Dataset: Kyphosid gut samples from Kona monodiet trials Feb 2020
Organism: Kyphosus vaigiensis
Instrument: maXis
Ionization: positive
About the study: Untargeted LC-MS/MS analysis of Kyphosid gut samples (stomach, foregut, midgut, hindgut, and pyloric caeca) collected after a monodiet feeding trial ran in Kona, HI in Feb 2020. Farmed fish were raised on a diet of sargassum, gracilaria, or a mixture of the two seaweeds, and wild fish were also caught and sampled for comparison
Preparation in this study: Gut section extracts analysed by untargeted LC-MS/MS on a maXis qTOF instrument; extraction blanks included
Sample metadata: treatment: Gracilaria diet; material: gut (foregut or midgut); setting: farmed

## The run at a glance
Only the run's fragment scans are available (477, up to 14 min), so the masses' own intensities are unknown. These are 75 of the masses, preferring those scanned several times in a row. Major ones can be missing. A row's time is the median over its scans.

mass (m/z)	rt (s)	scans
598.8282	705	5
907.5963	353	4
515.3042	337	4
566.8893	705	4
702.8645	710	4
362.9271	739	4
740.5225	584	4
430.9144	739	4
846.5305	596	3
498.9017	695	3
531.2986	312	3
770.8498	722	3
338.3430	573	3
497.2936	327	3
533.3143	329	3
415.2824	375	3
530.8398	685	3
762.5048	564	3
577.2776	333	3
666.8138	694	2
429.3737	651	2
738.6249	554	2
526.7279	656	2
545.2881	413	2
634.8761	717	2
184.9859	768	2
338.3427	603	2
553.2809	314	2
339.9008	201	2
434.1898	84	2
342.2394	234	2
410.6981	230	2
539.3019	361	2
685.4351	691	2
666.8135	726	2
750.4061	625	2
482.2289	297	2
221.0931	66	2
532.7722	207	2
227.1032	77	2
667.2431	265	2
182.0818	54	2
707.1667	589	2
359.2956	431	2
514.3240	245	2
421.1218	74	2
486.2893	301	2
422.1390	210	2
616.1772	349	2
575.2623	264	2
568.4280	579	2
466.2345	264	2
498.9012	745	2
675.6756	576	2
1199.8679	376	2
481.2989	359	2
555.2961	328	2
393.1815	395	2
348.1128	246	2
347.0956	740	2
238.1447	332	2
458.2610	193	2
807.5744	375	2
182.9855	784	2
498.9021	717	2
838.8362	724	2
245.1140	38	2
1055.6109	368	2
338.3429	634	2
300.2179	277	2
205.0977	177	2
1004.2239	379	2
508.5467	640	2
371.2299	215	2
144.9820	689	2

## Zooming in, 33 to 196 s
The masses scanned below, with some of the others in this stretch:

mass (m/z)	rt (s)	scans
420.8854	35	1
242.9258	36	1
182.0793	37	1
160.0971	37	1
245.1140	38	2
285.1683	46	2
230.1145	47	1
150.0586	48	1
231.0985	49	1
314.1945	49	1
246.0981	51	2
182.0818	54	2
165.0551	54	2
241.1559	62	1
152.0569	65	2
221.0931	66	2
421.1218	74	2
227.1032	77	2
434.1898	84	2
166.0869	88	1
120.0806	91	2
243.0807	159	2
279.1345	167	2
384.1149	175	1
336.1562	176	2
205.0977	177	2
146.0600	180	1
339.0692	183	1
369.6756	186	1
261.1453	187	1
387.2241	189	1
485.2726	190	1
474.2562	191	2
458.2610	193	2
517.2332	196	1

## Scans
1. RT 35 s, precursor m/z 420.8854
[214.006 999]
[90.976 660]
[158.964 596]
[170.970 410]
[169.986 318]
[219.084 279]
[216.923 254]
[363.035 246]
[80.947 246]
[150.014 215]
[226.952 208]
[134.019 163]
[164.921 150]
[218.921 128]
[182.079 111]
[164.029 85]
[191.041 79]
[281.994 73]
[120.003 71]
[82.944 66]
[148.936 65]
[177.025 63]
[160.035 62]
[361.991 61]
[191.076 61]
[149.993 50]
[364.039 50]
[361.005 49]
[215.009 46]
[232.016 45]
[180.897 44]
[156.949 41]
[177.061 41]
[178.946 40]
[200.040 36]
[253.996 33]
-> Likely inorganic or metal-containing ion. A better scan would help confirm this. (p = 0.78)

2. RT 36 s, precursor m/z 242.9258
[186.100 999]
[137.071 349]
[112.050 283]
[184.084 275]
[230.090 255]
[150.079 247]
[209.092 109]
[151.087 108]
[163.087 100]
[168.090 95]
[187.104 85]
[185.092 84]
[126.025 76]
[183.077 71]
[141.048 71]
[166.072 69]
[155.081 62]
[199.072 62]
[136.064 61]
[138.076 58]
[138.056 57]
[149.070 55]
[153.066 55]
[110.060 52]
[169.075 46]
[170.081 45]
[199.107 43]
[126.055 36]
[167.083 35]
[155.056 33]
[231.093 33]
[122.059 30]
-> No formula scored well. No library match.

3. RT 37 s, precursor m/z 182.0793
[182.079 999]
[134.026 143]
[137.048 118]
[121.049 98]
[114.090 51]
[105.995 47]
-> The ion is C7H13NNaO3+. A better scan would help confirm this.

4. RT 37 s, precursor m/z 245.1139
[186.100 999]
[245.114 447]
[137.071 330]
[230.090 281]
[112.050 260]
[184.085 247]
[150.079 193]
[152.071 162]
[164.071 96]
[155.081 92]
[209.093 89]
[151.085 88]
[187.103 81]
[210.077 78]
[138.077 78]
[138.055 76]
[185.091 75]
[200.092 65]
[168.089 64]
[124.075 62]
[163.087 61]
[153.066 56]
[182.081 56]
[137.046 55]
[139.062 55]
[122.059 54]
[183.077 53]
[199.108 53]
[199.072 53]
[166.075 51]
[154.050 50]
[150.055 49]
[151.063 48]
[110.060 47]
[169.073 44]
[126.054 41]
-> [M+H]+ of C10H16N2O5, probably Palythine, COC1=C(NCC(=O)O)CC(O)(CO)CC1=N. (p = 0.80).
Fragment ions: 110.060: C6H8NO+ (loss of C4H9NO4) | 122.059: C7H8NO+ (loss of C3H9NO4) | 124.075: C7H10NO+ (loss of C3H7NO4) | 126.054: C6H8NO2+ (loss of C4H9NO3) | 137.071: C7H9N2O+ (loss of C3H8O4) | 138.055: C7H8NO2+ (loss of C3H9NO3) | 150.055: C8H8NO2+ | 150.079: C8H10N2O+• | 152.071: C8H10NO2+ (loss of C2H7NO3) | 153.066: C7H9N2O2+ (loss of C3H8O3) | 154.050: C7H8NO3+ (loss of C3H9NO2) | 155.081: C7H11N2O2+ (loss of C3H6O3) | 163.087: C9H11N2O+ | 164.071: C9H10NO2+ | 182.081: C9H12NO3+ (loss of CH5NO2) | 183.077: C8H11N2O3+ (loss of C2H6O2) | 184.085: C8H12N2O3+• | 185.091: C8H13N2O3+ (*NC1=C(OC)C(=N)CC(O)(CO)C1) | 199.072: C8H11N2O4+ (loss of C2H6O) | 199.108: C9H15N2O3+ (loss of CH2O2) | 200.092: C9H14NO4+ (loss of CH3NO) | 209.093: C10H13N2O3+ (loss of 2 H2O) | 210.077: C10H12NO4+ (loss of H2O + NH3) | 230.090: C9H14N2O5+• | 245.114: C10H17N2O5+ (precursor)
Ranked candidates for C10H16N2O5 [M+H]+: Palythine, COC1=C(NCC(=O)O)CC(O)(CO)CC1=N 0.80 | other 0.20

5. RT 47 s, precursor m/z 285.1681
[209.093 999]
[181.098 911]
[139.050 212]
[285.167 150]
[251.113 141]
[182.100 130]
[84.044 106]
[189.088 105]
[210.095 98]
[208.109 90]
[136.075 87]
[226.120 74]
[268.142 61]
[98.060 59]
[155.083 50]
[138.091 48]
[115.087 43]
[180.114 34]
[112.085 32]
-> Ion formula probably C11H21N6O3+. (p = 0.54).
Fragment ions: 84.044: C4H6NO+ | 98.060: C5H8NO+ (loss of C6H13N5O2) | 115.087: C5H11N2O+ (loss of C6H10N4O2) | 136.075: C8H10NO+ (loss of C3H11N5O2) | 138.091: C8H12NO+ (loss of C3H9N5O2) | 139.050: C6H7N2O2+ (loss of C5H14N4O) | 181.098: C9H13N2O2+ (loss of C2H8N4O) | 189.088: C8H9N6+ | 208.109: C10H14N3O2+ (loss of CH7N3O) | 285.167: C11H21N6O3+ (precursor)
Ranked candidates for C11H20N6O3 [M+H]+: N=C(N)NCCCC1NC(=O)C(CCC(N)=O)NC1=O (in silico) 0.17 | other 0.83

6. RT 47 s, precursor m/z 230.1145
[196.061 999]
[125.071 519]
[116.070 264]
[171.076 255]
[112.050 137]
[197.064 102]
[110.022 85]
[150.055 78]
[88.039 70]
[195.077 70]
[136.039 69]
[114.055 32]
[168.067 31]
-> The ion is C9H16N3O4+. (p = 0.99). Class: Carboxylic acids and derivatives.
Fragment ions: 88.039: C3H6NO2+ (loss of C6H10N2O2) | 112.050: C4H6N3O+ (loss of C5H10O3) | 116.070: C5H10NO2+ (loss of C4H6N2O2) | 125.071: C6H9N2O+ (loss of C3H7NO3) | 136.039: C7H6NO2+ | 150.055: C8H8NO2+ | 171.076: C7H11N2O3+ (loss of C2H5NO) | 195.077: C9H11N2O3+ (loss of H2O + NH3)

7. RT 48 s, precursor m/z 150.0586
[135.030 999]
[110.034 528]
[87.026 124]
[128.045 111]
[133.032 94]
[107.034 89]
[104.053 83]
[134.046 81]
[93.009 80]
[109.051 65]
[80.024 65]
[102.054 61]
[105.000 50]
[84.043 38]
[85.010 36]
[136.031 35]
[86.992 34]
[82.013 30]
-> The ion is C5H12NO2S+. Much of the strong signal is not assigned to this ion.

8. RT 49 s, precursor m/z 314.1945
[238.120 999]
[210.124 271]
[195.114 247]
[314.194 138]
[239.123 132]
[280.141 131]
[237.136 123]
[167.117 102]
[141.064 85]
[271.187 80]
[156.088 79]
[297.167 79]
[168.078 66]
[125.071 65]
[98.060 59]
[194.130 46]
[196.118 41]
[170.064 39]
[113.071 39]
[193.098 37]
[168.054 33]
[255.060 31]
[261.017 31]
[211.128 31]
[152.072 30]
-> Ion formula probably C12H24N7O3+. (p = 0.69).
Fragment ions: 98.060: C5H8NO+ | 125.071: C6H9N2O+ (loss of C6H15N5O2) | 156.088: C5H10N5O+ (loss of C7H14N2O2) | 167.117: C9H15N2O+ (loss of C3H9N5O2) | 194.130: C10H16N3O+ (loss of C2H8N4O2) | 210.124: C10H16N3O2+ (loss of C2H8N4O) | 237.136: C11H17N4O2+ (loss of CH7N3O) | 271.187: C11H23N6O2+ (loss of HNCO) | 297.167: C12H21N6O3+ (loss of NH3) | 314.194: C12H24N7O3+ (precursor)
Ranked candidates for C12H23N7O3 [M+H]+: NC(=O)NCCCC1NC(=O)C(CCCN=C(N)N)NC1=O (in silico) 0.18 | other 0.82

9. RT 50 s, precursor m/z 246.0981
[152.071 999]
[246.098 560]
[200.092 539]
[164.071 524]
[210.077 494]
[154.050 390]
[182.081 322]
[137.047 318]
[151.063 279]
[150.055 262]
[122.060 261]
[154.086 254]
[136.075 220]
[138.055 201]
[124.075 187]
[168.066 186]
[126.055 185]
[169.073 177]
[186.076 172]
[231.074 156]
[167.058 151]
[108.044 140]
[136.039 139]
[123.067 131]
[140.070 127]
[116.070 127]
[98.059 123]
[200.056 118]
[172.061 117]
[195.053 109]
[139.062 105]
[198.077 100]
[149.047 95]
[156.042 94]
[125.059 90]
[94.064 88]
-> Tentatively Mycosporine glycine, COC1=C(NCC(=O)O)CC(O)(CO)CC1=O (C10H15NO6, [M+H]+). (p = 0.56). Class: Carboxylic acids and derivatives.
Fragment ions: 94.064: C6H8N+ (loss of C4H8O6) | 98.059: C5H8NO+ (loss of C5H8O5) | 108.044: C6H6NO+ (loss of C4H10O5) | 116.070: C5H10NO2+ (loss of C5H6O4) | 122.060: C7H8NO+ (loss of C3H8O5) | 123.067: C7H9NO+• | 124.075: C7H10NO+ (loss of C3H6O5) | 125.059: C7H9O2+ (loss of C3H7NO4) | 126.055: C6H8NO2+ (loss of C4H8O4) | 136.039: C7H6NO2+ | 136.075: C8H10NO+ (loss of C2H6O5) | 137.047: C7H7NO2+• | 138.055: C7H8NO2+ (loss of C3H8O4) | 139.062: C7H9NO2+• | 140.070: C7H10NO2+ (loss of C3H6O4) | 150.055: C8H8NO2+ | 151.063: C8H9NO2+• | 152.071: C8H10NO2+ (loss of C2H6O4) | 154.050: C7H8NO3+ (loss of C3H8O3) | 154.086: C8H12NO2+ (loss of C2H4O4) | 164.071: C9H10NO2+ | 167.058: C8H9NO3+• | 168.066: C8H10NO3+ (loss of C2H6O3) | 169.073: C8H11NO3+• | 172.061: C7H10NO4+ (loss of C3H6O2) | 182.081: C9H12NO3+ (loss of CH2O2 + H2O) | 186.076: C8H12NO4+ (loss of C2H4O2) | 195.053: C9H9NO4+• | 198.077: C9H12NO4+ (loss of CH4O2) | 200.056: C8H10NO5+ (loss of C2H6O) | 200.092: C9H14NO4+ (loss of CH2O2) | 210.077: C10H12NO4+ (loss of 2 H2O) | 231.074: C9H13NO6+• | 246.098: C10H16NO6+ (precursor)
Ranked candidates for C10H15NO6 [M+H]+: Mycosporine glycine, COC1=C(NCC(=O)O)CC(O)(CO)CC1=O 0.56 | other 0.44

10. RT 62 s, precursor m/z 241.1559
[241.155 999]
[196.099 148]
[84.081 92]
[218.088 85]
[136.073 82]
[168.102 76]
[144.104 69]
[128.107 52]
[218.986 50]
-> The ion is C12H21N2O3+. A better scan would help confirm this.

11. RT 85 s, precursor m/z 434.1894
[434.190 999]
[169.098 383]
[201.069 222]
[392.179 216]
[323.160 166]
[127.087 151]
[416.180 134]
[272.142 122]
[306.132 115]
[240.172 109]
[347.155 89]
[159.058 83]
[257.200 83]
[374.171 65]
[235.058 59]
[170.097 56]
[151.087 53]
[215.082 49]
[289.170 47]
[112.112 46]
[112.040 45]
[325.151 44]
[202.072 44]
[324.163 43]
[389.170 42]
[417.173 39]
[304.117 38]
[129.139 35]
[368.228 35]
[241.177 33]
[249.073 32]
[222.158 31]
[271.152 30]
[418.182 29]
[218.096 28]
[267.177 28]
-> Likely formula C17H31N5O4S2 ([M+H]+, ion C17H32N5O4S2+). (p = 0.82).
Fragment ions: 112.040: C5H6NO2+ | 112.112: C7H14N+ | 127.087: C6H11N2O+ | 129.139: C7H17N2+ | 151.087: C8H11N2O+ | 169.098: C8H13N2O2+ | 215.082: C12H11N2O2+ | 249.073: C9H17N2O2S2+ (loss of C8H15N3O2) | 272.142: C12H22N3O2S+ (loss of C5H10N2O2S) | 368.228: C17H30N5O4+ (loss of H2S2) | 416.180: C17H30N5O3S2+ (loss of H2O) | 434.190: C17H32N5O4S2+ (precursor)

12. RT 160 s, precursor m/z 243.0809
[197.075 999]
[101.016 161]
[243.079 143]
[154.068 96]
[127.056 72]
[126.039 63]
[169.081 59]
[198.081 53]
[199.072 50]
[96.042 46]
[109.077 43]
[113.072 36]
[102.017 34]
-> Likely formula C10H14N2O3S ([M+H]+, ion C10H15N2O3S+). (p = 0.85).
Fragment ions: 101.016: C3H5N2S+ (loss of C7H10O3) | 109.077: C6H9N2+ (loss of C4H6O3S) | 154.068: C8H12NS+ (loss of C2H3NO3) | 197.075: C9H13N2OS+ (loss of CH2O2) | 243.079: C10H15N2O3S+ (precursor)
Ranked candidates for C10H14N2O3S [M+H]+: alpha-Dehydrobiotin, O=C(O)C=CCCC1SCC2NC(=O)NC21 0.13 | other 0.87

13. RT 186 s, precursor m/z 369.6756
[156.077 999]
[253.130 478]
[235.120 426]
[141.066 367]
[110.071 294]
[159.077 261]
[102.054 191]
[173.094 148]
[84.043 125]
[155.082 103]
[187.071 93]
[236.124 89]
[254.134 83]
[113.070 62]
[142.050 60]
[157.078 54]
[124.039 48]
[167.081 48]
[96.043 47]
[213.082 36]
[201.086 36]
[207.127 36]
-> Small ions: 142.050 C6H8NO3+, 141.066 C6H9N2O2+, 113.070 C5H9N2O+, 110.071 C5H8N3+, 102.054 C4H8NO2+. No formula scored well. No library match.

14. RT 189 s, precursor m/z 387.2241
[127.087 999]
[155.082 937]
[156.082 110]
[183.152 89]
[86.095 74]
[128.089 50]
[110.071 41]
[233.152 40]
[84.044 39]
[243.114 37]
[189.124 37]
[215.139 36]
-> Ion formula probably C17H31N4O6+. (p = 0.66).
Fragment ions: 110.071: C5H8N3+ | 127.087: C6H11N2O+ | 155.082: C7H11N2O2+

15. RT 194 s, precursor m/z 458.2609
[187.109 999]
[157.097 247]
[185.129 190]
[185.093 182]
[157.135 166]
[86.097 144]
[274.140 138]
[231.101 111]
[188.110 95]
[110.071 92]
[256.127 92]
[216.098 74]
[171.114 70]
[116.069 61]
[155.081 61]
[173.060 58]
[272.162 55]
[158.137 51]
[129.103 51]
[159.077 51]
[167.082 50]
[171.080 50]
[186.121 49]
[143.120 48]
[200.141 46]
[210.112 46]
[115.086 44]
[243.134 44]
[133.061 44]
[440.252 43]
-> Tentatively CC(C)CC(NC(=O)C(C)NC(=O)C1CCCN1C(=O)C(N)CO)C(=O)NC(C)C(=O)O or a related isomer (C20H35N5O7, [M+H]+). (p = 0.52). Class: Polypeptides.
Fragment ions: 86.097: C5H12N+ | 110.071: C5H8N3+ | 115.086: C5H11N2O+ | 129.103: C6H13N2O+ | 133.061: C4H9N2O3+ | 155.081: C7H11N2O2+ | 157.097: C7H13N2O2+ | 159.077: C6H11N2O3+ | 167.082: C8H11N2O2+ | 171.080: C12H11O+ | 173.060: C11H9O2+ | 185.093: C8H13N2O3+ | 185.129: C9H17N2O2+ | 187.109: C8H15N2O3+ | 210.112: C11H16NO3+ | 216.098: C8H14N3O4+ | 231.101: C14H15O3+ | 243.134: C11H19N2O4+ | 274.140: C11H20N3O5+ (loss of C9H16N2O2) | 440.252: C20H34N5O6+ (loss of H2O)

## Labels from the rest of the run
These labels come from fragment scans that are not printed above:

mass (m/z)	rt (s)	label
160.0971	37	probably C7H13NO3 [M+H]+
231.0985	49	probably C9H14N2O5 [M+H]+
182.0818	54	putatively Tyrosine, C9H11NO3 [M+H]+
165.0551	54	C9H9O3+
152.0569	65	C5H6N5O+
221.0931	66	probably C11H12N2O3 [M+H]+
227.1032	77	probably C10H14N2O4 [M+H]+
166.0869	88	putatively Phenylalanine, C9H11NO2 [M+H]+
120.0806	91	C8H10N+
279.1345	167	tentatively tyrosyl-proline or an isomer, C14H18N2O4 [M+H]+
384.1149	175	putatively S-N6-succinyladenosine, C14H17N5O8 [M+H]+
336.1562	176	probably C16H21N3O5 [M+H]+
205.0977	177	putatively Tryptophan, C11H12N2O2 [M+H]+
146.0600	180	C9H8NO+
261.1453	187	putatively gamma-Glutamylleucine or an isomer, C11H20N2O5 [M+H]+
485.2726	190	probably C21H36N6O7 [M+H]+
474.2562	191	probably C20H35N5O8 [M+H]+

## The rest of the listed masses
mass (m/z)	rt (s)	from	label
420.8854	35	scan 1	probably an inorganic or metal-containing ion
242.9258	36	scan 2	unknown
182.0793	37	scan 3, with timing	probably [M+Na]+ of the molecule that gives 160.0971 (C7H13NO3)
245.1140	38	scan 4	likely Palythine, C10H16N2O5 [M+H]+
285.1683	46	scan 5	tentatively C11H21N6O3+
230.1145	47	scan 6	C9H16N3O4+
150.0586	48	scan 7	probably C5H12NO2S+ (the spectrum may be mixed)
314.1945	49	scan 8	tentatively C12H24N7O3+
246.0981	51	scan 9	tentatively Mycosporine glycine, C10H15NO6 [M+H]+
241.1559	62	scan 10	probably C12H21N2O3+
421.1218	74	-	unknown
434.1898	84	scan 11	probably C17H31N5O4S2 [M+H]+
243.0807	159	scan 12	probably C10H14N2O3S [M+H]+
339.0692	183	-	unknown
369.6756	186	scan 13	unknown
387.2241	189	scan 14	tentatively C17H31N4O6+
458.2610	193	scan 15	tentatively CC(C)CC(NC(=O)C(C)NC(=O)C1CCCN1C(=O)C(N)CO)C(=O)NC(C)C(=O)O or an isomer, C20H35N5O7 [M+H]+
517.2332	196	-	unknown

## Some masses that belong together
- At 37 s, 2 masses probably come from one molecule, C7H13NO3: 160.0971 [M+H]+ and 182.0793 [M+Na]+.